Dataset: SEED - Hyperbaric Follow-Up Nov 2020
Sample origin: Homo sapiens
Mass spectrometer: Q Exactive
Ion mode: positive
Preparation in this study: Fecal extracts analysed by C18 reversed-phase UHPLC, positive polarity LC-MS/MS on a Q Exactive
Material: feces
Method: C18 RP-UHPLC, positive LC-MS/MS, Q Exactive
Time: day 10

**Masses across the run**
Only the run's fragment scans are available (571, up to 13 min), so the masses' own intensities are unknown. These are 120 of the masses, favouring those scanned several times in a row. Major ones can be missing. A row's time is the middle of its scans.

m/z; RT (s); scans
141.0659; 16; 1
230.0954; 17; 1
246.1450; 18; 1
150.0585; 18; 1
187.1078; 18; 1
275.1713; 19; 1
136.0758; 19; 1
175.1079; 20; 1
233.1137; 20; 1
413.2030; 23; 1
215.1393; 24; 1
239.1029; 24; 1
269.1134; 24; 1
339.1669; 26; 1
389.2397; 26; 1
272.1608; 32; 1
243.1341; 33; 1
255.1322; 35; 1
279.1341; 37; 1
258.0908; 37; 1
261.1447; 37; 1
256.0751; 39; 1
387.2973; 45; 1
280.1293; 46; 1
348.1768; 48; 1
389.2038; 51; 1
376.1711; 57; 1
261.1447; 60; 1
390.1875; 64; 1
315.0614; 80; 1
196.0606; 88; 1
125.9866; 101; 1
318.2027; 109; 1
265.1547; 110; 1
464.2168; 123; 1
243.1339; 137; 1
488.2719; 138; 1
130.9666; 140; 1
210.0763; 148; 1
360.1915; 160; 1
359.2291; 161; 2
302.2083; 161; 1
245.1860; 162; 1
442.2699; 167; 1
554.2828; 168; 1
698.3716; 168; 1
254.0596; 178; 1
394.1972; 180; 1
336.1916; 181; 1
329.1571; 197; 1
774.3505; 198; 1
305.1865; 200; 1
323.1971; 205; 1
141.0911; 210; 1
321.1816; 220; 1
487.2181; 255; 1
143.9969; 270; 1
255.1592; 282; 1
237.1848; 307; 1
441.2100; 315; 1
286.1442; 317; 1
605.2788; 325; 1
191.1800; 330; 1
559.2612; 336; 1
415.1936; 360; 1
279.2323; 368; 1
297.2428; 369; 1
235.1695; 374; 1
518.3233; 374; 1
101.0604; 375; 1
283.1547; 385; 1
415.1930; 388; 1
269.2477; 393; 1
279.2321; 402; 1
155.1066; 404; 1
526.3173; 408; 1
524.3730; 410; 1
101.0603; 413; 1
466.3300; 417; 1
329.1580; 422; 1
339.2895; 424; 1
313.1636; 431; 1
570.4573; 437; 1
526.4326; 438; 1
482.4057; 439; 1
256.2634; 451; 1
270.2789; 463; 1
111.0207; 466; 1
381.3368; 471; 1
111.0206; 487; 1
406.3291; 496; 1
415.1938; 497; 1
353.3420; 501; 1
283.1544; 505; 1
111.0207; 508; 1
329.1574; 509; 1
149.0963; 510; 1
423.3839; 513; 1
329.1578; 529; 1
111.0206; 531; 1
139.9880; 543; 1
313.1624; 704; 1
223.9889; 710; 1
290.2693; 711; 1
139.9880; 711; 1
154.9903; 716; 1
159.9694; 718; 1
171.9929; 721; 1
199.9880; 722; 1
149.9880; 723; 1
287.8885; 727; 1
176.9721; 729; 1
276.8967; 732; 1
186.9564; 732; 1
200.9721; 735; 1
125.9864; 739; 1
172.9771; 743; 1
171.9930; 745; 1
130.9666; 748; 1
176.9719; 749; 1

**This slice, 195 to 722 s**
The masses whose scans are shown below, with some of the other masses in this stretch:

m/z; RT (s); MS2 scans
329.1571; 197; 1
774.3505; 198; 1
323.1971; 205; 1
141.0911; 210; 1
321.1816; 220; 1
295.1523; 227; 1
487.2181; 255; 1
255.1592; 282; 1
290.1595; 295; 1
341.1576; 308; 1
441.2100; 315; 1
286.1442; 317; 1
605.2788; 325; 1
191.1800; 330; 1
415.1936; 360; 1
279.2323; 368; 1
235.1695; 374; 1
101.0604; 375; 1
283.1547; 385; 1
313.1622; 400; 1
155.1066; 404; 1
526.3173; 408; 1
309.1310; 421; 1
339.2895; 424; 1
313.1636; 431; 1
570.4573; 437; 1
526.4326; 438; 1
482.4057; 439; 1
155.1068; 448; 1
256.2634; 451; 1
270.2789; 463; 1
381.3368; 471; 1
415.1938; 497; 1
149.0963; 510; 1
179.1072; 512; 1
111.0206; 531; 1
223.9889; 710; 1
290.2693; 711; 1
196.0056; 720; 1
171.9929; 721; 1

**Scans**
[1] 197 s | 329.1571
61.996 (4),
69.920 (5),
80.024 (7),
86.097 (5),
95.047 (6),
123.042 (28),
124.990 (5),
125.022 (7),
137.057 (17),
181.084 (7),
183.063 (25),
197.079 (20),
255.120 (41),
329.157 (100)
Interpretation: Low-mass fragments fit 86.097 C5H12N+, 80.024 C3H2N3+.

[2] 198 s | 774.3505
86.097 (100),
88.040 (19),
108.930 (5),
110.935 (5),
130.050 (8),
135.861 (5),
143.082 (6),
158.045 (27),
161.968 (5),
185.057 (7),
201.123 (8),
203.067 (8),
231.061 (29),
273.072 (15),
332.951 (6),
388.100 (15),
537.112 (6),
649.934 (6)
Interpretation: Low-mass fragments fit 158.045 C6H8NO4+, 143.082 C6H11N2O2+, 130.050 C5H8NO3+, 86.097 C5H12N+. Often a marker: 86.097 (leucine or isoleucine immonium); isomers are possible.

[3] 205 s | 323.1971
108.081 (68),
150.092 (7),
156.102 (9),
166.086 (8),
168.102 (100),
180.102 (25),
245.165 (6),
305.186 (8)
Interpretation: Best ion formula, uncertain: C17H27N2O4+. Estimated probability 0.64.
Annotated peaks: 108.081 C7H10N+; 150.092 C9H12NO+ (loss of C8H15NO3); 156.102 C8H14NO2+ (loss of C9H13NO2); 166.086 C9H12NO2+ (loss of C8H15NO2); 168.102 C9H14NO2+ (loss of C8H13NO2); 180.102 C10H14NO2+ (loss of C7H13NO2); 245.165 C15H21N2O+ (loss of C2H6O3); 305.186 C17H25N2O3+ (loss of H2O)

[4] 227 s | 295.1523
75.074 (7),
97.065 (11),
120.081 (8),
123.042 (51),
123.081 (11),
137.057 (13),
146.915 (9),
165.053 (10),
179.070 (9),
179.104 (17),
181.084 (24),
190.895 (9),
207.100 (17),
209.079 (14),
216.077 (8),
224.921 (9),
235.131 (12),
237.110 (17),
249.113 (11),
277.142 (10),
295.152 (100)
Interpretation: Neutral losses: H2O to 277.142, C2H4O2 to 235.131. Low-mass fragments fit 123.081 C8H11O+, 97.065 C6H9O+.

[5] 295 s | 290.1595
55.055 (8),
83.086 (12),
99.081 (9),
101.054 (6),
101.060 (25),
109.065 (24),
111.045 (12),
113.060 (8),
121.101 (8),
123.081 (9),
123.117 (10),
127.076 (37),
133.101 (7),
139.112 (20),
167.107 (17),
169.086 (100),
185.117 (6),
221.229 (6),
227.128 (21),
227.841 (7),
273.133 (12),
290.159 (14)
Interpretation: Ion C13H24NO6+, likely [M+NH4]+ of C13H20O6; structure open. Estimated probability 0.90.
Possible structures for C13H20O6 [M+NH4]+ (probability): 6,8-dioxotridecanedioic acid, O=C(O)CCCCC(=O)CC(=O)CCCCC(=O)O, p=0.05; CCC1CC(=O)OC(C)CC(=O)OC(C)CC(=O)O1, p=0.03; CC(C)(CC(=O)CC(=O)CC(C)(C)C(=O)O)C(=O)O (in silico), p=0.03; other, p=0.89
Annotated peaks: 55.055 C4H7+; 83.086 C6H11+; 99.081 C6H11O+ (loss of C7H13NO5); 101.060 C5H9O2+ (loss of C8H15NO4); 109.065 C7H9O+ (loss of C6H15NO5); 111.045 C6H7O2+ (loss of C7H17NO4); 113.060 C6H9O2+ (loss of C7H15NO4); 121.101 C9H13+ (loss of C4H11NO6); 123.081 C8H11O+ (loss of C5H13NO5); 123.117 C9H15+ (loss of C4H9NO6); 127.076 C7H11O2+ (loss of C6H13NO4); 133.101 C10H13+; 139.112 C9H15O+ (loss of C4H9NO5); 167.107 C10H15O2+ (loss of C3H9NO4); 169.086 C9H13O3+ (loss of C4H11NO3); 185.117 C10H17O3+ (loss of C3H7NO3); 227.128 C12H19O4+ (loss of CH5NO2); 273.133 C13H21O6+ (loss of NH3); 290.159 precursor

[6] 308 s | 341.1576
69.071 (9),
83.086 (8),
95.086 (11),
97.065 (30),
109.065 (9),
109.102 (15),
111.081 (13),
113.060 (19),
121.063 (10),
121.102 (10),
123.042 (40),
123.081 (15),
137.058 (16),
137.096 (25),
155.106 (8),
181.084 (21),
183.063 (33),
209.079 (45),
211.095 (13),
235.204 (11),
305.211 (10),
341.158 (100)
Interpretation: Ion C15H26NaO7+, likely [M+Na]+ of C15H26O7; structure open. Estimated probability 0.78.
Annotated peaks: 69.071 C5H9+; 83.086 C6H11+; 95.086 C7H11+; 97.065 C6H9O+; 109.065 C7H9O+; 109.102 C8H13+; 111.081 C7H11O+; 113.060 C6H9O2+; 121.063 C6H10NaO+; 121.102 C9H13+; 123.042 C5H8NaO2+; 123.081 C8H11O+; 137.058 C6H10NaO2+; 137.096 C9H13O+; 155.106 C9H15O2+ (loss of C6H11NaO5); 181.084 C8H14NaO3+ (loss of C7H12O4); 183.063 C7H12NaO4+ (loss of C8H14O3); 209.079 C9H14NaO4+ (loss of C6H12O3); 211.095 C9H16NaO4+ (loss of C6H10O3); 341.158 precursor

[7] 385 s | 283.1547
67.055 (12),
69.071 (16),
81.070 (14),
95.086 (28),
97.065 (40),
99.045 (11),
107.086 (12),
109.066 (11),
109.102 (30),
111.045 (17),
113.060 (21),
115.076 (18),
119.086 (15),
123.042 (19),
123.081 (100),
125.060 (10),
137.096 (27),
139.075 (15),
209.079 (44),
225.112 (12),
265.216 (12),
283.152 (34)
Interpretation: Ion C15H23O5+, likely [M+H]+ of C15H22O5; structure open. Estimated probability 0.74.
Possible structures for C15H22O5 [M+H]+ (probability): artemisinin, CC1CCC2C(C)C(=O)OC3OC4(C)CCC1C32OO4, p=0.34; CC(C=CC1(O)C2(C)COC1(C)CC(O)C2)=CC(=O)O, p=0.09; CC1CCC23OOC(C)(O2)C2OC3(C1)C(C)C(=O)C2C, p=0.05; other, p=0.52
Annotated peaks: 67.055 C5H7+; 69.071 C5H9+; 81.070 C6H9+; 95.086 C7H11+ (loss of C8H12O5); 97.065 C6H9O+ (loss of C9H14O4); 99.045 C5H7O2+ (loss of C10H16O3); 107.086 C8H11+ (loss of C7H12O5); 109.066 C7H9O+ (loss of C8H14O4); 109.102 C8H13+ (loss of C7H10O5); 111.045 C6H7O2+ (loss of C9H16O3); 113.060 C6H9O2+ (loss of C9H14O3); 115.076 C6H11O2+ (loss of C9H12O3); 119.086 C9H11+ (loss of C6H12O5); 123.081 C8H11O+ (loss of C7H12O4); 125.060 C7H9O2+ (loss of C8H14O3); 137.096 C9H13O+ (loss of C6H10O4); 139.075 C8H11O2+ (loss of C7H12O3); 283.152 precursor

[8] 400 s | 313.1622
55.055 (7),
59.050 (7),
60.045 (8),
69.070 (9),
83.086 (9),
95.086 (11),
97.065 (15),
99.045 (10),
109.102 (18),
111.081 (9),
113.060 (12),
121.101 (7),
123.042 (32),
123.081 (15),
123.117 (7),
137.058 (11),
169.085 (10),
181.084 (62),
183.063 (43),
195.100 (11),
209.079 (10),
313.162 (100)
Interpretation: Ion C14H26NaO6+, likely [M+Na]+ of C14H26O6; structure open. This scan alone may not settle the call. Estimated probability 0.74.
Annotated peaks: 55.055 C4H7+; 59.050 C3H7O+; 69.070 C5H9+; 83.086 C6H11+; 95.086 C7H11+; 97.065 C6H9O+; 99.045 C5H7O2+; 109.102 C8H13+; 111.081 C7H11O+; 113.060 C6H9O2+; 121.101 C9H13+; 123.042 C5H8NaO2+ (loss of C9H18O4); 123.081 C8H11O+; 123.117 C9H15+ (loss of C5H11NaO6); 137.058 C6H10NaO2+ (loss of C8H16O4); 181.084 C8H14NaO3+ (loss of C6H12O3); 183.063 C7H12NaO4+ (loss of C7H14O2); 195.100 C9H16NaO3+ (loss of C5H10O3); 209.079 C9H14NaO4+ (loss of C5H12O2); 313.162 precursor

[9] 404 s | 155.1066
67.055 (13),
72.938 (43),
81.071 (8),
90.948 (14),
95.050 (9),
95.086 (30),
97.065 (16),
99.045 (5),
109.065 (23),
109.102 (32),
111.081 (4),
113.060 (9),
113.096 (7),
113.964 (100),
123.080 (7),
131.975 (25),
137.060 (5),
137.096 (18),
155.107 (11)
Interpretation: Ion C9H15O2+, likely [M+H]+ of C9H14O2; structure open. Much of the strong signal is not assigned to this ion.

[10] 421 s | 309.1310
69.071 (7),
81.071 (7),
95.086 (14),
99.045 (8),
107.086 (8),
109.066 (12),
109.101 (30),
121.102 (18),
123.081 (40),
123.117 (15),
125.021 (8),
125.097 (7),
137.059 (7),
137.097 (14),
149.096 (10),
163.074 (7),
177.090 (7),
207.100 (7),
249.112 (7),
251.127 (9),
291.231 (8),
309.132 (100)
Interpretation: Best ion formula, uncertain: C14H22NaO6+. Estimated probability 0.56.
Annotated peaks: 69.071 C5H9+; 81.071 C6H9+; 95.086 C7H11+; 99.045 C5H7O2+; 107.086 C8H11+; 109.066 C7H9O+; 109.101 C8H13+; 121.102 C9H13+ (loss of C5H9NaO6); 123.081 C8H11O+ (loss of C6H11NaO5); 123.117 C9H15+ (loss of C5H7NaO6); 125.021 C4H6NaO3+ (loss of C10H16O3); 125.097 C8H13O+ (loss of C6H9NaO5); 137.097 C9H13O+ (loss of C5H9NaO5); 149.096 C10H13O+ (loss of C4H9NaO5); 163.074 C8H12NaO2+ (loss of C6H10O4); 177.090 C9H14NaO2+ (loss of C5H8O4); 207.100 C10H16NaO3+ (loss of C4H6O3); 309.132 precursor

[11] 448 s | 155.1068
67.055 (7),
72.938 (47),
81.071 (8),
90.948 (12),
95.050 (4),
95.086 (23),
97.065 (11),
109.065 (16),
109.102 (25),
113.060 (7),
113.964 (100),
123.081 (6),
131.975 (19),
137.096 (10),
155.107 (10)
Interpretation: Ion C9H15O2+, likely [M+H]+ of C9H14O2; structure open. Much of the strong signal is not assigned to this ion.

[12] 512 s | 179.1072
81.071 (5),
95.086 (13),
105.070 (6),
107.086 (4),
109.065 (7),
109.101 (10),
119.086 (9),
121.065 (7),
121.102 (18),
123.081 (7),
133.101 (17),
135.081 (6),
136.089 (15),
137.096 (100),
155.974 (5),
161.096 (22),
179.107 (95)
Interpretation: Ion C11H15O2+, likely [M+H]+ of C11H14O2; structure open. Estimated probability 0.84.
Possible structures for C11H14O2 [M+H]+ (probability): 3-acetyl-2,4,4-trimethylcyclohexa-2,5-dien-1-one, CC(=O)C1=C(C)C(=O)C=CC1(C)C, p=0.16; 2,6-dimethyl-6-(2-oxopropyl)cyclohexa-2,4-dien-1-one, CC(=O)CC1(C)C=CC=C(C)C1=O, p=0.10; 5-acetyl-4,6,6-trimethylcyclohexa-2,4-dien-1-one, CC(=O)C1=C(C)C=CC(=O)C1(C)C, p=0.07; other, p=0.67
Annotated peaks: 81.071 C6H9+ (loss of C5H6O2); 95.086 C7H11+ (loss of C4H4O2); 105.070 C8H9+ (loss of C3H6O2); 107.086 C8H11+ (loss of C3H4O2); 109.065 C7H9O+ (loss of C4H6O); 109.101 C8H13+ (loss of C3H2O2); 119.086 C9H11+ (loss of C2H4O2); 121.065 C8H9O+ (loss of C3H6O); 121.102 C9H13+ (loss of C2H2O2); 123.081 C8H11O+ (loss of C3H4O); 133.101 C10H13+ (loss of CH2O2); 135.081 C9H11O+ (loss of C2H4O); 136.089 C9H12O+•; 137.096 C9H13O+ (loss of C2H2O); 161.096 C11H13O+ (loss of H2O); 179.107 precursor

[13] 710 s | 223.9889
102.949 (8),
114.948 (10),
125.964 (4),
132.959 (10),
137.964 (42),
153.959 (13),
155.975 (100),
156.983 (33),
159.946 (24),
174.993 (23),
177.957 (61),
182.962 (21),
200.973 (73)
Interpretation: Likely inorganic or metal-containing ion. Estimated probability 0.80.

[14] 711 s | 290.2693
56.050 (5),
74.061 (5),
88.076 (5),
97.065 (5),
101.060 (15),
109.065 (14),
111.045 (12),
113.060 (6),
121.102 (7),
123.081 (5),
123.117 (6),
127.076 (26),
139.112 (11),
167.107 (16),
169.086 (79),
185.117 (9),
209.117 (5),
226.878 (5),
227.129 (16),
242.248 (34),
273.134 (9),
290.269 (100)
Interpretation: Ion C16H36NO3+, likely [M+H]+ of C16H35NO3; structure open.

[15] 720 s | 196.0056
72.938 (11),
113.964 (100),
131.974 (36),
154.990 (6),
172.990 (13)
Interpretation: Likely inorganic or metal-containing ion. Estimated probability 0.80.

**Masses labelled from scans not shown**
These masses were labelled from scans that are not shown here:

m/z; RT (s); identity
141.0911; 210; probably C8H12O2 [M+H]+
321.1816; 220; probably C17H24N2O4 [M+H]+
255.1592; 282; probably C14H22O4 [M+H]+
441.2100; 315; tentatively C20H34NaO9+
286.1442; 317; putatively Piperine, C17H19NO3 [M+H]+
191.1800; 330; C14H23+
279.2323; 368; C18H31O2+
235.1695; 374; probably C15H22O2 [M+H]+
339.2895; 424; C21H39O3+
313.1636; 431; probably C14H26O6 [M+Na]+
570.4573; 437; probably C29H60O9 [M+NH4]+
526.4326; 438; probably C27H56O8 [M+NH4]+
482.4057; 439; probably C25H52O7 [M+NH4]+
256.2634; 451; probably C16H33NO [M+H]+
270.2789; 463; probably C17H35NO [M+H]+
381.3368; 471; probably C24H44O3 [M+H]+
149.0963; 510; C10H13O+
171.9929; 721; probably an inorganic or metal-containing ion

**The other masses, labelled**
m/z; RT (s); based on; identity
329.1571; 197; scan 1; not assigned
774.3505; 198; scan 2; not assigned
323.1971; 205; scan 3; tentatively C17H27N2O4+
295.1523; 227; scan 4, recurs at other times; not assigned (perhaps background, or a peak's tail)
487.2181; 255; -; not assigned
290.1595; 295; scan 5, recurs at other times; probably C13H20O6 [M+NH4]+ (perhaps background, or a peak's tail)
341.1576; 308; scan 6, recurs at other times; probably C15H26O7 [M+Na]+ (perhaps background, or a peak's tail)
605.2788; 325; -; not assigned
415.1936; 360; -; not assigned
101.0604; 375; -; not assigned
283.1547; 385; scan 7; probably C15H22O5 [M+H]+
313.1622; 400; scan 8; probably C14H26O6 [M+Na]+
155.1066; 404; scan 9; probably C9H14O2 [M+H]+ (the spectrum may be mixed)
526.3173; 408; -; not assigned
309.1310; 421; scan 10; tentatively C14H22NaO6+
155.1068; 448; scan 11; probably C9H14O2 [M+H]+ (the spectrum may be mixed)
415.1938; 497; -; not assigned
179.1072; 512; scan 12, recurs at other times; probably C11H14O2 [M+H]+ (perhaps background, or a peak's tail)
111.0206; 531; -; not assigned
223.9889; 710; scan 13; probably an inorganic or metal-containing ion
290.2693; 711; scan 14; probably C16H35NO3 [M+H]+
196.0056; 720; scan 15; probably an inorganic or metal-containing ion